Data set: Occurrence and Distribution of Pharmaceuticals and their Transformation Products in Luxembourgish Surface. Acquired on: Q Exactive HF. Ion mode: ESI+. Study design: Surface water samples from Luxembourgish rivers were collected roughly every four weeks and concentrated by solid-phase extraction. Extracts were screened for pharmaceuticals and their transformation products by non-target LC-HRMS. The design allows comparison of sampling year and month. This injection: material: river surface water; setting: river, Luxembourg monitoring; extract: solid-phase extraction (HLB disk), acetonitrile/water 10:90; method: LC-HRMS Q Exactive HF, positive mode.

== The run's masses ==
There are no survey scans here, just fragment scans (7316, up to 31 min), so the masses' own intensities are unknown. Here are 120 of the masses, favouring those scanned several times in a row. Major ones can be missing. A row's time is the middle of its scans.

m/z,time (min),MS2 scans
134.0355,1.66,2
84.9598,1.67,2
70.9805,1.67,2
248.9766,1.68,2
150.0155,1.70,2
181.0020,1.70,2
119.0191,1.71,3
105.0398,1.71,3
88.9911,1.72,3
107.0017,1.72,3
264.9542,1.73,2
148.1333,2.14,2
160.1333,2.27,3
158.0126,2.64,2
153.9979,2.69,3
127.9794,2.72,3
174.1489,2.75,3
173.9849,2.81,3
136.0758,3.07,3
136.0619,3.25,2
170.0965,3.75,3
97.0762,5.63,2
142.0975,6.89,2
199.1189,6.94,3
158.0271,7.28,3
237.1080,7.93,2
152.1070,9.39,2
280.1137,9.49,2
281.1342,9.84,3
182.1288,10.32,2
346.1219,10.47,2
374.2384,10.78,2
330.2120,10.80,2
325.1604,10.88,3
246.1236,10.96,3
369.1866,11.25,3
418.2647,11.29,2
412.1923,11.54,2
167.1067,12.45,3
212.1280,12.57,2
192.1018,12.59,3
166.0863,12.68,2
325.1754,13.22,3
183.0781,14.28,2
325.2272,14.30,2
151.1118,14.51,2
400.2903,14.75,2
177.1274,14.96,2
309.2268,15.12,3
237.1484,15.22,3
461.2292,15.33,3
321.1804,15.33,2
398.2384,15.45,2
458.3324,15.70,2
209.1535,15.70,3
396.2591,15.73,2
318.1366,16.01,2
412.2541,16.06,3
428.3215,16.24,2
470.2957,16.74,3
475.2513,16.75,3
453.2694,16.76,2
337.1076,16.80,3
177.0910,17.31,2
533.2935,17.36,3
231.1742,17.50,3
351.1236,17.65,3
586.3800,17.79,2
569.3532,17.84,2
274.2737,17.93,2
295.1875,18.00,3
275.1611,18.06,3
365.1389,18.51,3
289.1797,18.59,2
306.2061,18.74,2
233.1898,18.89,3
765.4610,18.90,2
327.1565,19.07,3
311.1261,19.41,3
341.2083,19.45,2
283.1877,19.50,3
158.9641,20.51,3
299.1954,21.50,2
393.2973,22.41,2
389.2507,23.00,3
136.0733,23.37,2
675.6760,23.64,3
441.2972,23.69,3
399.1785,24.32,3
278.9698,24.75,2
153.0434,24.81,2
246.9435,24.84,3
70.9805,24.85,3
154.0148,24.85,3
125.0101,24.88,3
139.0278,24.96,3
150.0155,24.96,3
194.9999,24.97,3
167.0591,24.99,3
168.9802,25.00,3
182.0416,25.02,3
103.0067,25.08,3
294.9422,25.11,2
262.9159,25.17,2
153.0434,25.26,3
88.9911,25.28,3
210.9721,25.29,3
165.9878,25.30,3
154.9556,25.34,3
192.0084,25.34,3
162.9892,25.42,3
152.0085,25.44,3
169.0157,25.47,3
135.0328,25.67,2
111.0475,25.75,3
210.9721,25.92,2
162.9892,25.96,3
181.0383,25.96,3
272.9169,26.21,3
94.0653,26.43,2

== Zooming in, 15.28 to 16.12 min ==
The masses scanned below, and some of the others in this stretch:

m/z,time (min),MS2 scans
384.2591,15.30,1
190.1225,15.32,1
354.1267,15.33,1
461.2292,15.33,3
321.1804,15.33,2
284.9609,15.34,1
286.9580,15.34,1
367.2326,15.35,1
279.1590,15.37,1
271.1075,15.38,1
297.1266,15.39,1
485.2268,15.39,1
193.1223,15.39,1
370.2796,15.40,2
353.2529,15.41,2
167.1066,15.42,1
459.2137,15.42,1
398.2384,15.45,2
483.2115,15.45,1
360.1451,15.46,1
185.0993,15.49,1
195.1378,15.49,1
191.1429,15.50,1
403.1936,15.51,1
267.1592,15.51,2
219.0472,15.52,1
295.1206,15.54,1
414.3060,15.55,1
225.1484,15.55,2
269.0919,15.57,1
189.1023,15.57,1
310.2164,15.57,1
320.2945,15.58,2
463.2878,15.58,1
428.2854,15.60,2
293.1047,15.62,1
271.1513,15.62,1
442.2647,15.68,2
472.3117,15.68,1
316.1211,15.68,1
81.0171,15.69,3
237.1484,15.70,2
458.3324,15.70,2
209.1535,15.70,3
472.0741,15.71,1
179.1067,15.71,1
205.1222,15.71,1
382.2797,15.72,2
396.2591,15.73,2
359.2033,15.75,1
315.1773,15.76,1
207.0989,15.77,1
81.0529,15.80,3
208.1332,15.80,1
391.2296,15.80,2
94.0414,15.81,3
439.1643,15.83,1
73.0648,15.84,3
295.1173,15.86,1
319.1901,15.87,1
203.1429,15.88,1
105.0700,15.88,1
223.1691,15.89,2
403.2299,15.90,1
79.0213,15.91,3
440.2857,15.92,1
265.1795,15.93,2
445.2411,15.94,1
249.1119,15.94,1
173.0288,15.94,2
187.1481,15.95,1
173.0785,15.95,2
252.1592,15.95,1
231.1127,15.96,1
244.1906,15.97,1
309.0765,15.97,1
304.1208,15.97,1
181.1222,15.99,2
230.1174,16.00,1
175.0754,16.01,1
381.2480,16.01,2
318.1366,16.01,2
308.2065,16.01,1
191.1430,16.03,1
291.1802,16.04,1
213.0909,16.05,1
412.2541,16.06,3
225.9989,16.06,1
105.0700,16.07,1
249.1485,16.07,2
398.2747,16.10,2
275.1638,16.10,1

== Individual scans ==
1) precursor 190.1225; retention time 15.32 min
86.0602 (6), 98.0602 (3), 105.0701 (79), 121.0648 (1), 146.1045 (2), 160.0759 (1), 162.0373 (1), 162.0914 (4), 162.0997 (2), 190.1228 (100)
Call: Composition C12H16NO+; not identified further. Confidence 1.00.
Peak formulas, by exact mass:
  86.0602: C4H8NO+
  105.0701: C8H9+ (C4H7NO lost)
  162.0914: C10H12NO+ (C2H4 lost)
  190.1228: precursor

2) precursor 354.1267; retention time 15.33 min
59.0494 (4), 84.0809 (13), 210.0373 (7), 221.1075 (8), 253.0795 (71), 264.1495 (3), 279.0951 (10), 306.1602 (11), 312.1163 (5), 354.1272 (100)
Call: Ion C19H20N3O2S+, likely [M+H]+ of C19H19N3O2S; structure open. Confidence 0.96. Likely class: Benzothiazepines.
Peak formulas, by exact mass:
  59.0494: C3H7O+
  84.0809: C5H10N+
  210.0373: C13H8NS+
  221.1075: C15H13N2+
  253.0795: C15H13N2S+
  279.0951: C17H15N2S+ (C2H5NO2 lost)
  306.1602: C19H20N3O+ (OS lost)
  312.1163: C17H18N3OS+ (C2H2O lost)
  354.1272: precursor
Ranked candidates for C19H19N3O2S [M+H]+:
  O=C(O)CN1CCN(C2=Nc3ccccc3Sc3ccccc32)CC1 (in silico) 0.22
  not listed 0.78

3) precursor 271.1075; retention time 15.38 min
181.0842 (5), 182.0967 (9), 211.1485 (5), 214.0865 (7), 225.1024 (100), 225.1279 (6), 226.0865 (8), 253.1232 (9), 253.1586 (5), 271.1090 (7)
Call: Ion C15H15N2O3+, likely [M+H]+ of C15H14N2O3; structure open. Confidence 0.84.
Peak formulas, by exact mass:
  182.0967: C13H12N+ (C2H3NO3 lost)
  214.0865: C13H12NO2+ (C2H3NO lost)
  225.1024: C14H13N2O+ (CH2O2 lost)
  226.0865: C14H12NO2+ (CH3NO lost)
  271.1090: precursor
Ranked candidates for C15H14N2O3 [M+H]+:
  Cuscutamine, O=C(O)C1Cc2c([nH]c3ccccc23)C2CCC(=O)N12 0.19
  3-phenyl-2-(pyridine-3-carbonylamino)propanoic acid, O=C(NC(Cc1ccccc1)C(=O)O)c1cccnc1 0.06
  3-phenyl-2-(pyridine-4-carbonylamino)propanoic acid, O=C(NC(Cc1ccccc1)C(=O)O)c1ccncc1 0.04
  not listed 0.71

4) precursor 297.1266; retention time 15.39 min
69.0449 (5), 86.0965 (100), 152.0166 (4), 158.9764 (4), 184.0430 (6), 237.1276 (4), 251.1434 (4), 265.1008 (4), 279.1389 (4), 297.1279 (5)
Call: Tentative composition C14H21N2O3S+. The call may need more than this one scan. Confidence 0.57.
Peak formulas, by exact mass:
  69.0449: C3H5N2+
  86.0965: C5H12N+
  152.0166: C7H6NOS+
  184.0430: C8H10NO2S+
  265.1008: C13H17N2O2S+ (CH4O lost)
  297.1279: precursor
Ranked candidates for C14H20N2O3S [M+H]+:
  H-Phe-Met-OH, CSCCC(NC(=O)C(N)Cc1ccccc1)C(=O)O 0.31
  not listed 0.69

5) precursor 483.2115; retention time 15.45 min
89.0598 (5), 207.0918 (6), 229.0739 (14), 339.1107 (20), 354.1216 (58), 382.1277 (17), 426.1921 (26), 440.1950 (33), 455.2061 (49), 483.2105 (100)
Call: Ion C25H28N6NaO3+, likely [M+Na]+ of C25H28N6O3; structure open. Confidence 0.96.
Peak formulas, by exact mass:
  207.0918: C14H11N2+
  229.0739: C14H10N2Na+
  339.1107: C20H16N2NaO2+
  354.1216: C20H17N3NaO2+
  382.1277: C20H17N5NaO2+
  483.2105: precursor
Ranked candidates for C25H28N6O3 [M+Na]+:
  CCCc1nc(C(C)(C)O)c(C(=O)OC)n1Cc1ccc(-c2ccccc2-c2nn[nH]n2)cc1 0.35
  CC(O)CCC1=NC2(CCC(O)C2)C(=O)N1Cc1ccc(-c2ccccc2-c2nn[nH]n2)cc1 0.03
  not listed 0.62

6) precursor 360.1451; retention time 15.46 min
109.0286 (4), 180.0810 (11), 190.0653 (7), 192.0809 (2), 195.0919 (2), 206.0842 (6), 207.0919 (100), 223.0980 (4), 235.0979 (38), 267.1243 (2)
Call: Ion C20H18N5O2+, likely [M+H]+ of C20H17N5O2; structure open. Confidence 0.92. Likely class: Benzene and substituted derivatives.
Peak formulas, by exact mass:
  180.0810: C13H10N+
  190.0653: C14H8N+
  207.0919: C14H11N2+
  235.0979: C14H11N4+

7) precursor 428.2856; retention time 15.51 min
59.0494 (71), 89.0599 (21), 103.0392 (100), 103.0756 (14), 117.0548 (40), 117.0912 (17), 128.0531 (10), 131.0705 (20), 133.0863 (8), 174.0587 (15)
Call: Ion C19H42NO9+, likely [M+NH4]+ of C19H38O9; structure open. Confidence 0.93. Likely class: Carboxylic acids and derivatives.
Peak formulas, by exact mass:
  59.0494: C3H7O+
  89.0599: C4H9O2+
  103.0392: C4H7O3+
  103.0756: C5H11O2+
  117.0548: C5H9O3+
  117.0912: C6H13O2+
  131.0705: C6H11O3+
  133.0863: C6H13O3+

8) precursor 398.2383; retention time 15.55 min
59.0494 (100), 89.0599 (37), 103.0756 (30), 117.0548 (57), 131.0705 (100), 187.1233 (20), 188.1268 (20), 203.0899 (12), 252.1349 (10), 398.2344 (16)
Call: Ion C17H36NO9+, likely [M+NH4]+ of C17H32O9; structure open. Confidence 0.92. Likely class: Carboxylic acids and derivatives.
Peak formulas, by exact mass:
  59.0494: C3H7O+
  89.0599: C4H9O2+
  103.0756: C5H11O2+
  117.0548: C5H9O3+
  131.0705: C6H11O3+
  398.2344: precursor

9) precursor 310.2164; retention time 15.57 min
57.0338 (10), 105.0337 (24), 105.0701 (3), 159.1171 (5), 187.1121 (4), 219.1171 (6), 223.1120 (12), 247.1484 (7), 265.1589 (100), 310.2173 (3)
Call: Methadone, C21H27NO, [M+H]+, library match (level 2). SMILES CCC(=O)C(CC(C)N(C)C)(c1ccccc1)c1ccccc1 No standard was run, so an isomer is possible. Class: Benzene and substituted derivatives.
Peak formulas, by exact mass:
  57.0338: C3H5O+
  105.0337: C7H5O+
  105.0701: C8H9+
  159.1171: C12H15+
  187.1121: C13H15O+
  223.1120: C16H15O+ (piece *C(C(=O)CC)(c1ccccc1)c1ccccc1)
  247.1484: C19H19+
  265.1589: C19H21O+ (C2H7N lost)
  310.2173: precursor

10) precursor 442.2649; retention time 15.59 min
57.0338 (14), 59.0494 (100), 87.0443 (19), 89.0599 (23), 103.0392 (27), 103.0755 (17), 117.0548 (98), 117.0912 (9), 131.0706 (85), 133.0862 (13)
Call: Ion C19H40NO10+, likely [M+NH4]+ of C19H36O10; structure open. Confidence 0.92.
Peak formulas, by exact mass:
  57.0338: C3H5O+
  59.0494: C3H7O+
  87.0443: C4H7O2+
  89.0599: C4H9O2+
  103.0392: C4H7O3+
  103.0755: C5H11O2+
  117.0548: C5H9O3+
  117.0912: C6H13O2+
  131.0706: C6H11O3+
  133.0862: C6H13O3+

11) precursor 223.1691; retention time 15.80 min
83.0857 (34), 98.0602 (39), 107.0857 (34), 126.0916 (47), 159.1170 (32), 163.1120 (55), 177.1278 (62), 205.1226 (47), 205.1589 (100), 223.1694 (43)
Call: Ion C14H23O2+, likely [M+H]+ of C14H22O2; structure open. Confidence 0.80.
Peak formulas, by exact mass:
  83.0857: C6H11+
  107.0857: C8H11+
  159.1170: C12H15+
  163.1120: C11H15O+ (C3H8O lost)
  177.1278: C12H17O+ (C2H6O lost)
  205.1589: C14H21O+ (H2O lost)
  223.1694: precursor

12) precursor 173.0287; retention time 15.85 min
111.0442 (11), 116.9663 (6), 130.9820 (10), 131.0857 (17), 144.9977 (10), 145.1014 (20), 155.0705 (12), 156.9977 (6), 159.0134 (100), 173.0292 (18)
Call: By mass alone: 111.0442 C6H7O2+.

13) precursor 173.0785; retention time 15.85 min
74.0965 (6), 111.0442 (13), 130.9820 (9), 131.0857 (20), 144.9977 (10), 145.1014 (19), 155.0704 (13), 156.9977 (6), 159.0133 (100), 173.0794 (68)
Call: Tentative composition C6H14NaO4+. This ion alone may not settle the call.

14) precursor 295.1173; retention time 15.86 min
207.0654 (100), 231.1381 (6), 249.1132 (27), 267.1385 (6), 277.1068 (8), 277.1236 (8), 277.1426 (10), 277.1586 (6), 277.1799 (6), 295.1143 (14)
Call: Ion C15H19O6+, likely [M+H]+ of C15H18O6; structure open. Confidence 0.71.
Peak formulas, by exact mass:
  207.0654: C11H11O4+ (C4H8O2 lost)
  249.1132: C14H17O4+ (CH2O2 lost)
  277.1068: C15H17O5+ (H2O lost)

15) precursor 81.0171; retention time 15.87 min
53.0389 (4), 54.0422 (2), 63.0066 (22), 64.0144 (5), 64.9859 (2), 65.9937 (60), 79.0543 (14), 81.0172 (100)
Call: Precursor loses H2O to 63.0066.

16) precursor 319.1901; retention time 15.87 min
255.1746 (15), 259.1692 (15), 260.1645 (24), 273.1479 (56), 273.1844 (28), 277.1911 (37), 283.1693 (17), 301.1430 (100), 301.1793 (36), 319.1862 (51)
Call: Composition C19H27O4+; not identified further. Confidence 0.98.
Peak formulas, by exact mass:
  255.1746: C18H23O+ (CH2O2 + H2O lost)
  259.1692: C17H23O2+ (C2H4O2 lost)
  273.1479: C17H21O3+ (C2H6O lost)
  273.1844: C18H25O2+ (CH2O2 lost)
  283.1693: C19H23O2+ (2 H2O lost)
  301.1793: C19H25O3+ (H2O lost)

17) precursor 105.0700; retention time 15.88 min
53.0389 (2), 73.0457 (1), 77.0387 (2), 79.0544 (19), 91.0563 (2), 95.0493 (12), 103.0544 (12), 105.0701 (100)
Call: Composition C8H9+; not identified further.

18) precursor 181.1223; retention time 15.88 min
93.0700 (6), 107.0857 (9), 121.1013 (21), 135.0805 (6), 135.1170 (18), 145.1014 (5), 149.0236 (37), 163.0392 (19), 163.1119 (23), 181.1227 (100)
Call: Composition C11H17O2+; not identified further. Confidence 0.99.
Peak formulas, by exact mass:
  93.0700: C7H9+ (C4H8O2 lost)
  107.0857: C8H11+ (C3H6O2 lost)
  121.1013: C9H13+ (C2H4O2 lost)
  135.0805: C9H11O+ (C2H6O lost)
  135.1170: C10H15+ (CH2O2 lost)
  145.1014: C11H13+ (2 H2O lost)
  163.1119: C11H15O+ (H2O lost)
  181.1227: precursor

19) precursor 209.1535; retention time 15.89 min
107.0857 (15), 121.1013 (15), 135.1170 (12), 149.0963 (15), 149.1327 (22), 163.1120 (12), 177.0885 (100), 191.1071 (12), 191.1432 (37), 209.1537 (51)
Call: Ion C13H21O2+, likely [M+H]+ of C13H20O2; structure open. Confidence 0.75.
Peak formulas, by exact mass:
  107.0857: C8H11+
  121.1013: C9H13+ (C4H8O2 lost)
  135.1170: C10H15+ (C3H6O2 lost)
  149.0963: C10H13O+ (C3H8O lost)
  149.1327: C11H17+ (C2H4O2 lost)
  163.1120: C11H15O+ (C2H6O lost)
  191.1432: C13H19O+ (H2O lost)
  209.1537: precursor
Ranked candidates for C13H20O2 [M+H]+:
  CC(=O)C=CC12OC1(C)CCCC2(C)C 0.06
  hydroxy-beta-ionone, CC(=O)C=CC1=C(C)CC(O)CC1(C)C 0.04
  not listed 0.90

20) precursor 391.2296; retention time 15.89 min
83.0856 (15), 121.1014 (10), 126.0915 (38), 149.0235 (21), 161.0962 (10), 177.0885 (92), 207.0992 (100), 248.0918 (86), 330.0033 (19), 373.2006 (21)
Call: [M+H]+ of C15H30N6O6; a weak lead is Hexa(methoxymethyl)melamine, COCN(COC)c1nc(N(COC)COC)nc(N(COC)COC)n1 or something close to it. Confidence 0.69.
Peak formulas, by exact mass:
  83.0856: C6H11+
  121.1014: C9H13+
  126.0915: C7H12NO+
  149.0235: C8H5O3+
  161.0962: C11H13O+
  177.0885: C7H9N6+
  207.0992: C8H11N6O+
Ranked candidates for C15H30N6O6 [M+H]+:
  Hexa(methoxymethyl)melamine, COCN(COC)c1nc(N(COC)COC)nc(N(COC)COC)n1 0.22
  not listed 0.78

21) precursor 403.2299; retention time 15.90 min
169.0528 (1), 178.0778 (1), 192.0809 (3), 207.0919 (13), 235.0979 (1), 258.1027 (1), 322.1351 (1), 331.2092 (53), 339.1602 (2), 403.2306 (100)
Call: Ion C18H36NaO8+, likely [M+Na]+ of C18H36O8; structure open. Confidence 0.90. Likely class: Carboxylic acids and derivatives. A better scan would help confirm this.
Peak formulas, by exact mass:
  331.2092: C15H32NaO6+ (C3H4O2 lost)
  403.2306: precursor
Ranked candidates for C18H36O8 [M+Na]+:
  CCC(C)COCCOCCOCCOCCOCCOCCC(=O)O 0.24
  CCCCCOCCOCCOCCOCCOCCOCCC(=O)O 0.19
  CC(O)COC(C)COC(C)COC(C)COC(C)COCCC(=O)O 0.05
  not listed 0.52

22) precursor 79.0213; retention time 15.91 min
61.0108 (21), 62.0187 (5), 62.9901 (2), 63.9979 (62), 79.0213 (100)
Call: [M+H]+ of C2H6OS: Dimethyl sulfoxide, C[S+](C)[O-]. Confidence 0.90.
Peak formulas, by exact mass:
  61.0108: C2H5S+ (H2O lost)
  79.0213: precursor
Ranked candidates for C2H6OS [M+H]+:
  Dimethyl sulfoxide, C[S+](C)[O-] 0.90
  not listed 0.10

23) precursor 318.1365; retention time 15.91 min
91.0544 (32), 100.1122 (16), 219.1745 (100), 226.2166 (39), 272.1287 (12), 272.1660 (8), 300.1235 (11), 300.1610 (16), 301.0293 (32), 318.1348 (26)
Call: By mass alone: 100.1122 C6H14N+, 91.0544 C7H7+. Often a marker: 91.0544 (benzyl or tropylium); isomers are possible.

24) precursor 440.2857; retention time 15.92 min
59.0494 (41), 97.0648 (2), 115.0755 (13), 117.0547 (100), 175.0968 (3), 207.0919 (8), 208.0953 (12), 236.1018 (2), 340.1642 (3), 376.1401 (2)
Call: Ion C20H42NO9+, likely [M+NH4]+ of C20H38O9; structure open. Confidence 0.84.
Peak formulas, by exact mass:
  59.0494: C3H7O+
  115.0755: C6H11O2+
  117.0547: C5H9O3+

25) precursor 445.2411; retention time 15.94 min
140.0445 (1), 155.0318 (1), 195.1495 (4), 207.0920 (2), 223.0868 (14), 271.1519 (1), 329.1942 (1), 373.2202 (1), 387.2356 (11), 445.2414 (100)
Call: Comes out with scan 24, and the two masses fit one molecule, C20H38O9, as [M+NH4]+ there and [M+Na]+ here. That would make the ion C20H38NaO9+.

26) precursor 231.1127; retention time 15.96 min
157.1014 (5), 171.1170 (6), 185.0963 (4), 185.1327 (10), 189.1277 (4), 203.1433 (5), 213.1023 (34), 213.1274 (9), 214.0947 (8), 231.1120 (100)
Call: Ion C13H15N2O2+, likely [M+H]+ of C13H14N2O2; structure open.

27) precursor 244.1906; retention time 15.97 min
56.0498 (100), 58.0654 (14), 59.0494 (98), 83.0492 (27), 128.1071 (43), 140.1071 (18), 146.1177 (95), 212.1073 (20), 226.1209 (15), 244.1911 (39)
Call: Likely CC(C)(O)CON1C(C)(C)CC(=O)CC1(C)C (C13H25NO3, [M+H]+). Confidence 0.75.
Peak formulas, by exact mass:
  56.0498: C3H6N+
  58.0654: C3H8N+
  59.0494: C3H7O+
  83.0492: C5H7O+
  128.1071: C7H14NO+
  140.1071: C8H14NO+
  146.1177: C7H16NO2+ (C6H10O lost)
  244.1911: precursor
Ranked candidates for C13H25NO3 [M+H]+:
  CC(C)(O)CON1C(C)(C)CC(=O)CC1(C)C 0.75
  not listed 0.25

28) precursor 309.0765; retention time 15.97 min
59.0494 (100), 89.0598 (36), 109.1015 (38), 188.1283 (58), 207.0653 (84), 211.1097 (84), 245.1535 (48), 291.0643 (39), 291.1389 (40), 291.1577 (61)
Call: Candidate ion formulas, none certain: C13H18NaO5S+, score 0.14. By mass alone: 89.0598 C4H9O2+, 59.0494 C3H7O+. Often a marker: 89.0598 (polyethylene glycol unit); isomers are possible.

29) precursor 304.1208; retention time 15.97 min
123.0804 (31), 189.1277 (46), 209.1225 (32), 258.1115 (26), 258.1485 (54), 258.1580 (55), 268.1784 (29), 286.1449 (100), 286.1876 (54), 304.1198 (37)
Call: By mass alone: 123.0804 C8H11O+.

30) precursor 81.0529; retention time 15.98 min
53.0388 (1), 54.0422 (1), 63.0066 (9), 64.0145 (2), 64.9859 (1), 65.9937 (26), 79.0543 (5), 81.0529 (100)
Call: Tentative composition C5H6N+. The selected precursor is its M+1 isotope peak.

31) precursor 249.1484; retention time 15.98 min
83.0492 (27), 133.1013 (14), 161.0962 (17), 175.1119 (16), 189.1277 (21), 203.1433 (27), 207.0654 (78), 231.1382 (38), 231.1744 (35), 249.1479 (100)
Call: Composition C15H21O3+; not identified further. Confidence 1.00.
Peak formulas, by exact mass:
  83.0492: C5H7O+
  133.1013: C10H13+
  161.0962: C11H13O+ (C4H8O2 lost)
  175.1119: C12H15O+ (C3H6O2 lost)
  189.1277: C13H17O+ (C2H4O2 lost)
  203.1433: C14H19O+ (CH2O2 lost)
  231.1382: C15H19O2+ (H2O lost)
  249.1479: precursor

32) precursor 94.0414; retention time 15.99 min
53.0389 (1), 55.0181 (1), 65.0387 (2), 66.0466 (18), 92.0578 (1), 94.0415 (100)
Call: Precursor loses CO to 66.0466. By mass alone: 65.0387 C5H5+.

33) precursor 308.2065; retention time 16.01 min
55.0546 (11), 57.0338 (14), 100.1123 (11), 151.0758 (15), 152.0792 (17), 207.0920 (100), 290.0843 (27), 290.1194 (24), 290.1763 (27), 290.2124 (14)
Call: Tentative composition C14H30NO6+. The call may need more than this one scan.

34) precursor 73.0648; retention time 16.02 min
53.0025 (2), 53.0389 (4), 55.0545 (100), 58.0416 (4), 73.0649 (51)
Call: Ion C4H9O+, likely [M+H]+ of C4H8O; structure open. Confidence 0.95. Likely class: Organooxygen compounds.
Peak formulas, by exact mass:
  55.0545: C4H7+ (H2O lost)
  73.0649: precursor
Ranked candidates for C4H8O [M+H]+:
  Butanone, CCC(C)=O 0.47
  2-methylpropanal, CC(C)C=O 0.11
  not listed 0.42

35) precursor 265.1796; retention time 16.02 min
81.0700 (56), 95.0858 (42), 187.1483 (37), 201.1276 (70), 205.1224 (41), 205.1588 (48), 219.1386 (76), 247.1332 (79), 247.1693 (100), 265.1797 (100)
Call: Tentative composition C16H25O3+. Confidence 0.88.
Peak formulas, by exact mass:
  81.0700: C6H9+
  95.0858: C7H11+
  187.1483: C14H19+ (C2H6O3 lost)
  201.1276: C14H17O+
  205.1224: C13H17O2+ (C3H8O lost)
  205.1588: C14H21O+ (C2H4O2 lost)
  219.1386: C14H19O2+ (C2H6O lost)
  247.1693: C16H23O2+ (H2O lost)
  265.1797: precursor

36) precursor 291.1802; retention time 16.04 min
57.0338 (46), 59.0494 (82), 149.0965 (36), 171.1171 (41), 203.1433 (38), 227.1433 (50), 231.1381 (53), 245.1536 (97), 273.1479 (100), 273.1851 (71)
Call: By mass alone: 59.0494 C3H7O+, 57.0338 C3H5O+.

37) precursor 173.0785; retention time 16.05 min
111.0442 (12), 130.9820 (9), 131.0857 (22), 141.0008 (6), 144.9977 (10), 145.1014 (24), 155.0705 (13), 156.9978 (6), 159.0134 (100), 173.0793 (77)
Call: Tentative composition C6H14NaO4+. This ion alone may not settle the call.

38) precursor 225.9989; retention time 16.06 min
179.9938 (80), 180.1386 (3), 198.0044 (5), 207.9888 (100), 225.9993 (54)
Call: Likely 2-(1,3-benzothiazol-2-ylsulfanyl)acetic acid, O=C(O)CSc1nc2ccccc2s1 (C9H7NO2S2, [M+H]+). Confidence 0.79. Likely class: Benzothiazoles.
Peak formulas, by exact mass:
  179.9938: C8H6NS2+ (CH2O2 lost)
  198.0044: C8H8NOS2+ (CO lost)
  207.9888: C9H6NOS2+ (H2O lost)
  225.9993: precursor
Ranked candidates for C9H7NO2S2 [M+H]+:
  2-(1,3-benzothiazol-2-ylsulfanyl)acetic acid, O=C(O)CSc1nc2ccccc2s1 0.79
  not listed 0.21

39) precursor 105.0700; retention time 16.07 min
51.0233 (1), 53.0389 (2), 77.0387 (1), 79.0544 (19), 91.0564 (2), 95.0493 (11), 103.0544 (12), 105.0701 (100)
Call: Composition C8H9+; not identified further.

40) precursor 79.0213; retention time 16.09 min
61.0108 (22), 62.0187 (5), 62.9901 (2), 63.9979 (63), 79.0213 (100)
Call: [M+H]+ of C2H6OS: Dimethyl sulfoxide, C[S+](C)[O-]. Confidence 0.90.
Peak formulas, by exact mass:
  61.0108: C2H5S+ (H2O lost)
  79.0213: precursor
Ranked candidates for C2H6OS [M+H]+:
  Dimethyl sulfoxide, C[S+](C)[O-] 0.90
  not listed 0.10

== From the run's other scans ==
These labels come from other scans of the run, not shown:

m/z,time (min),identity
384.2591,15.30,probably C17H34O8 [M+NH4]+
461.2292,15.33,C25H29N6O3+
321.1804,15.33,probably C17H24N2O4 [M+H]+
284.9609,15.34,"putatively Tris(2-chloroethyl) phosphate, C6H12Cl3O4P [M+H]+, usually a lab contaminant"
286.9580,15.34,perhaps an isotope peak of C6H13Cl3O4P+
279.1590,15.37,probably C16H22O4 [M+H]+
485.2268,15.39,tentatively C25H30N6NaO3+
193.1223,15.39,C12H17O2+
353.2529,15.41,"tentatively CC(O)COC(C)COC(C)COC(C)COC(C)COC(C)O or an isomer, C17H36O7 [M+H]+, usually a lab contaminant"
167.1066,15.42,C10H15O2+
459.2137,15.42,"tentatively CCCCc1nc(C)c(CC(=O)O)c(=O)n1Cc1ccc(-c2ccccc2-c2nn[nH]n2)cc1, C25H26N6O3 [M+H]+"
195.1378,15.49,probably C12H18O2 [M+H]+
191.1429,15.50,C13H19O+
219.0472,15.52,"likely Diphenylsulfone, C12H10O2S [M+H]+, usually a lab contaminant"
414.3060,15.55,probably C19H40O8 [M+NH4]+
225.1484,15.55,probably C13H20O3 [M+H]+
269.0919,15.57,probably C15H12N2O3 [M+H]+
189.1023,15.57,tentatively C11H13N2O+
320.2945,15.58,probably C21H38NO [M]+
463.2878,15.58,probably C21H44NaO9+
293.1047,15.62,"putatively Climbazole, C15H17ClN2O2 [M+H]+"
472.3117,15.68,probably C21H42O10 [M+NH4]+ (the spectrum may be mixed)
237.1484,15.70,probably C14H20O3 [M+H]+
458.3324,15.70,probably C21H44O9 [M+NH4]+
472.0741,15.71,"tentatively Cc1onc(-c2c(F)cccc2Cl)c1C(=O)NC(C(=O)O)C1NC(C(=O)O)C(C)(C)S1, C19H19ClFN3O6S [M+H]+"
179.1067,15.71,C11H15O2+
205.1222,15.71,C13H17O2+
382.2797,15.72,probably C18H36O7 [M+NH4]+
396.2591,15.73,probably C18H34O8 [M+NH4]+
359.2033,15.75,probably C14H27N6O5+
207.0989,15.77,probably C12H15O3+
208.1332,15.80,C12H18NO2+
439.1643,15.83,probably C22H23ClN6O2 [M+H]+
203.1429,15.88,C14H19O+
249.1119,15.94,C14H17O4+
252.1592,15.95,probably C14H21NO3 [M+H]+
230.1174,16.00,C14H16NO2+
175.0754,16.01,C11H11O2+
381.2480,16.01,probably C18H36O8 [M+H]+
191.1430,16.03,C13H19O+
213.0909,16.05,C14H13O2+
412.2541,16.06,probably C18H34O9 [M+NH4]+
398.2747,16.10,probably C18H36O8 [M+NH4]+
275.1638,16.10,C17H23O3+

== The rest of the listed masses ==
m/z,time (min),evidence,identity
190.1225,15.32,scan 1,C12H16NO+
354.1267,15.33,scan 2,probably C19H19N3O2S [M+H]+
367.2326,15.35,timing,probably [M+H]+ of the molecule that gives 384.2591 (C17H34O8)
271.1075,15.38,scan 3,probably C15H14N2O3 [M+H]+
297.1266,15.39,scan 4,tentatively C14H21N2O3S+
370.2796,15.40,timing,"probably [M+NH4]+ of the molecule that gives 353.2529 (tentatively CC(O)COC(C)COC(C)COC(C)COC(C)COC(C)O or an isomer), usually a lab contaminant"
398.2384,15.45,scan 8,probably C17H32O9 [M+NH4]+
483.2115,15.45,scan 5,probably C25H28N6O3 [M+Na]+
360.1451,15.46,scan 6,probably C20H17N5O2 [M+H]+
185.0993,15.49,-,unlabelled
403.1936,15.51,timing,probably [M+Na]+ of the molecule that gives 398.2384 (C17H32O9)
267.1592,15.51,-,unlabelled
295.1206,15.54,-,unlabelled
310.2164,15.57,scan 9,"putatively Methadone, C21H27NO [M+H]+"
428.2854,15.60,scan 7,probably C19H38O9 [M+NH4]+
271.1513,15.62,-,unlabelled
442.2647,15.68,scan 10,probably C19H36O10 [M+NH4]+
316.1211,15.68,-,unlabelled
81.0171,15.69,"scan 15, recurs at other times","unlabelled (perhaps background, or a peak's tail)"
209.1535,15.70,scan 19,probably C13H20O2 [M+H]+
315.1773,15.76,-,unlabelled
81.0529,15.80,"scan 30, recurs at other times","perhaps an isotope peak of C5H6N+ (perhaps background, or a peak's tail)"
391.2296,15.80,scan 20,"tentatively Hexa(methoxymethyl)melamine or an isomer, C15H30N6O6 [M+H]+, usually a lab contaminant"
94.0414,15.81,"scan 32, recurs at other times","unlabelled (perhaps background, or a peak's tail)"
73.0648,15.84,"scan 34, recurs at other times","probably C4H8O [M+H]+ (perhaps background, or a peak's tail)"
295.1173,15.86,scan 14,probably C15H18O6 [M+H]+
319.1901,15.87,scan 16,C19H27O4+
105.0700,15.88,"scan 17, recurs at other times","probably C8H9+ (perhaps background, or a peak's tail)"
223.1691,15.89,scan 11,probably C14H22O2 [M+H]+
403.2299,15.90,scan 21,probably C18H36O8 [M+Na]+
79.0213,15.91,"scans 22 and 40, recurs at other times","Dimethyl sulfoxide, C2H6OS [M+H]+, usually a lab contaminant (perhaps background, or a peak's tail)"
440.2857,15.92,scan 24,probably C20H38O9 [M+NH4]+
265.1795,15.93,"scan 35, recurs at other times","tentatively C16H25O3+ (perhaps background, or a peak's tail)"
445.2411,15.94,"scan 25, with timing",probably [M+Na]+ of the molecule that gives 440.2857 (C20H38O9)
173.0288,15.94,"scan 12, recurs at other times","unlabelled (perhaps background, or a peak's tail)"
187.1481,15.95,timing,probably [M+H-2H2O]+ of the molecule that gives 223.1691 (C14H22O2)
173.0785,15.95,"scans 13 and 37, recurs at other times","tentatively C6H14NaO4+ (perhaps background, or a peak's tail)"
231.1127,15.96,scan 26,probably C13H14N2O2 [M+H]+
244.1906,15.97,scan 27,"likely CC(C)(O)CON1C(C)(C)CC(=O)CC1(C)C, C13H25NO3 [M+H]+, usually a lab contaminant"
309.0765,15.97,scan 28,unlabelled
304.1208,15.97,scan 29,unlabelled
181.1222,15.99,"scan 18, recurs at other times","C11H17O2+ (perhaps background, or a peak's tail)"
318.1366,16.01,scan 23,unlabelled
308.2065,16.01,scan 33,tentatively C14H30NO6+
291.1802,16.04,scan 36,unlabelled
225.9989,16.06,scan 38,"likely 2-(1,3-benzothiazol-2-ylsulfanyl)acetic acid, C9H7NO2S2 [M+H]+, usually a lab contaminant"
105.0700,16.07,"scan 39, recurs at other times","probably C8H9+ (perhaps background, or a peak's tail)"
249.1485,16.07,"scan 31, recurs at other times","C15H21O3+ (perhaps background, or a peak's tail)"

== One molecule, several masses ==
- At 15.30 min, 2 masses probably come from one molecule, C17H34O8: 384.2591 [M+NH4]+ and 367.2326 [M+H]+.
- At 15.41 min, 2 masses probably come from one molecule, tentatively CC(O)COC(C)COC(C)COC(C)COC(C)COC(C)O or an isomer (C17H36O7), usually a lab contaminant: 353.2529 [M+H]+ and 370.2796 [M+NH4]+.
- At 15.45 min, 2 masses probably come from one molecule, C17H32O9: 398.2384 [M+NH4]+ and 403.1936 [M+Na]+.
- At 15.89 min, 2 masses probably come from one molecule, C14H22O2: 223.1691 [M+H]+ and 187.1481 [M+H-2H2O]+.
- At 15.92 min, 2 masses probably come from one molecule, C20H38O9: 440.2857 [M+NH4]+ and 445.2411 [M+Na]+.